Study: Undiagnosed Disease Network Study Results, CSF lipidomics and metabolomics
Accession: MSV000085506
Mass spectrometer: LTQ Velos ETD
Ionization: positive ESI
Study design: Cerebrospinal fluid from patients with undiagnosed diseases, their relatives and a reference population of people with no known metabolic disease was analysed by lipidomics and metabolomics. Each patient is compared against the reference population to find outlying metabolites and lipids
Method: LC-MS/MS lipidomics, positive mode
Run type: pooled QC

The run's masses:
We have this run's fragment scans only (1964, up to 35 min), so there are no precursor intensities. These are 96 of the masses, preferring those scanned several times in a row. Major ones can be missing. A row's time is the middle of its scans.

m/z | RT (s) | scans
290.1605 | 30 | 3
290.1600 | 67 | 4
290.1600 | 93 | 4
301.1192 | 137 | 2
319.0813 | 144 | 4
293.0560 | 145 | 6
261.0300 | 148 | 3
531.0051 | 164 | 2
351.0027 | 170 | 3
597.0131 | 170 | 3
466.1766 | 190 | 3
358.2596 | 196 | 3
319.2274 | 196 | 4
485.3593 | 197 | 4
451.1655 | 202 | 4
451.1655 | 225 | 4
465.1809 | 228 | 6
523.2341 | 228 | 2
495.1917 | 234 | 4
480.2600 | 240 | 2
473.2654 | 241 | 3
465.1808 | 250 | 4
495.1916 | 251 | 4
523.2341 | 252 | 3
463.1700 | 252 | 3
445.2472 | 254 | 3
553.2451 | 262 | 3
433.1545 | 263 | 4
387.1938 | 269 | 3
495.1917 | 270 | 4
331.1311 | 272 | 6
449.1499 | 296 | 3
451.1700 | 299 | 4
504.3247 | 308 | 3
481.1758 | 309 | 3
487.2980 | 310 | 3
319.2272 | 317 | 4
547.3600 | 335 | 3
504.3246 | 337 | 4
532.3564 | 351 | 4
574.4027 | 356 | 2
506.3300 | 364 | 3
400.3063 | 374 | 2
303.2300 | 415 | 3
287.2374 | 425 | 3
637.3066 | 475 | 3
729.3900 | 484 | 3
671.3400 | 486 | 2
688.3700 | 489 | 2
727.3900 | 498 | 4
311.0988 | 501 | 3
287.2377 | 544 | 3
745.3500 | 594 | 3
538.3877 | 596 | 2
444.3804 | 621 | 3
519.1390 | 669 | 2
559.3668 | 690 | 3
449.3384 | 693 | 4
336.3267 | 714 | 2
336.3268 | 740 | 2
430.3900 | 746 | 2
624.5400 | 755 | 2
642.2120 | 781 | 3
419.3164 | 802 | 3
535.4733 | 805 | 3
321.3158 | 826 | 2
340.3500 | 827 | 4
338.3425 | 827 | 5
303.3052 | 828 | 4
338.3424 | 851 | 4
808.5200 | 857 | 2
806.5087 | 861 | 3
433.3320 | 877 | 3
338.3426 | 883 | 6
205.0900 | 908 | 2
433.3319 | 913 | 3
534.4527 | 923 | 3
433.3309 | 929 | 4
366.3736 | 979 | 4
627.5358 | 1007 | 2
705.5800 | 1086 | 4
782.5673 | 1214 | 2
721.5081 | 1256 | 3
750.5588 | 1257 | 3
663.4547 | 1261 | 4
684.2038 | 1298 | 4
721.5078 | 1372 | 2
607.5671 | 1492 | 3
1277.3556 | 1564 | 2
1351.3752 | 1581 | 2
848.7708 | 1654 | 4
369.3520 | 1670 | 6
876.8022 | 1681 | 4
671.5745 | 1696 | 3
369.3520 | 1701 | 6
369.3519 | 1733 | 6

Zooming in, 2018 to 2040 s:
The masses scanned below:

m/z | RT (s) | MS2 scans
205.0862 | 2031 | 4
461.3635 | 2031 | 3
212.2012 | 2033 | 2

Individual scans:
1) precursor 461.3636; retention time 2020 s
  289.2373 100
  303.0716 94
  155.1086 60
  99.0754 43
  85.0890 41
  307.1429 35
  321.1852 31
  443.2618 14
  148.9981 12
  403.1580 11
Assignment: Best ion formula, uncertain: C29H49O4+. Some main peaks are unassigned, so the spectrum may be mixed.

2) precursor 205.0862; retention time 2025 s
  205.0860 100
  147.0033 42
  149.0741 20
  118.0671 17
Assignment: Best ion formula, uncertain: C12H13O3+. This scan alone may not settle the call.

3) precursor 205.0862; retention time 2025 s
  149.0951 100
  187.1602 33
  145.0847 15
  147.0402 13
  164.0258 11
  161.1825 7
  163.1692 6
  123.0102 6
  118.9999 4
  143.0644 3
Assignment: Best ion formula, uncertain: C12H13O3+. This scan alone may not settle the call.

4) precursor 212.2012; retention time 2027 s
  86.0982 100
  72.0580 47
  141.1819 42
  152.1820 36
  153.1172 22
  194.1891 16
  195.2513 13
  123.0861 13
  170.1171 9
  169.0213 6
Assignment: Best ion formula, uncertain: C13H26NO+.

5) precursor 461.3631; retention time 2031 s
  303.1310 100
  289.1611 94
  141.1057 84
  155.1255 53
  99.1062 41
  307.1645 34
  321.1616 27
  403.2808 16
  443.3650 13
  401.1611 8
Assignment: Best ion formula, uncertain: C29H49O4+. Another ion of the same compound would help confirm this. Some main peaks are unassigned, so the spectrum may be mixed.

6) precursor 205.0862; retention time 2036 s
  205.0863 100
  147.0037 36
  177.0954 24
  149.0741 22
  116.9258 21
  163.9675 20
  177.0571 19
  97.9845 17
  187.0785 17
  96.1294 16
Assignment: Ion formula C12H13O3+; adduct and structure open. This scan alone may not settle the call.

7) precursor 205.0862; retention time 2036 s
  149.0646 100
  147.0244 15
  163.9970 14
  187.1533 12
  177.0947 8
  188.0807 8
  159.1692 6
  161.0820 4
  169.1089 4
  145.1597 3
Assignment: Best ion formula, uncertain: C12H13O3+. Some main peaks are unassigned, so the spectrum may be mixed.

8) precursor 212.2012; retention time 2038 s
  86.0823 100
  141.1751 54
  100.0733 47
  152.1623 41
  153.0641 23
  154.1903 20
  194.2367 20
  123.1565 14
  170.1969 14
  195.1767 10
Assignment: Best ion formula, uncertain: C13H26NO+. Some main peaks are unassigned, so the spectrum may be mixed.

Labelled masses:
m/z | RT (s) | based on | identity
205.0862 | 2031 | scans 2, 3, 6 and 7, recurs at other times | tentatively C12H13O3+ (perhaps background, or a peak's tail)
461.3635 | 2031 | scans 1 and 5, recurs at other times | tentatively C29H49O4+ (the spectrum may be mixed) (perhaps background, or a peak's tail)
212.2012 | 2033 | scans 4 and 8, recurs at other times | tentatively C13H26NO+ (perhaps background, or a peak's tail)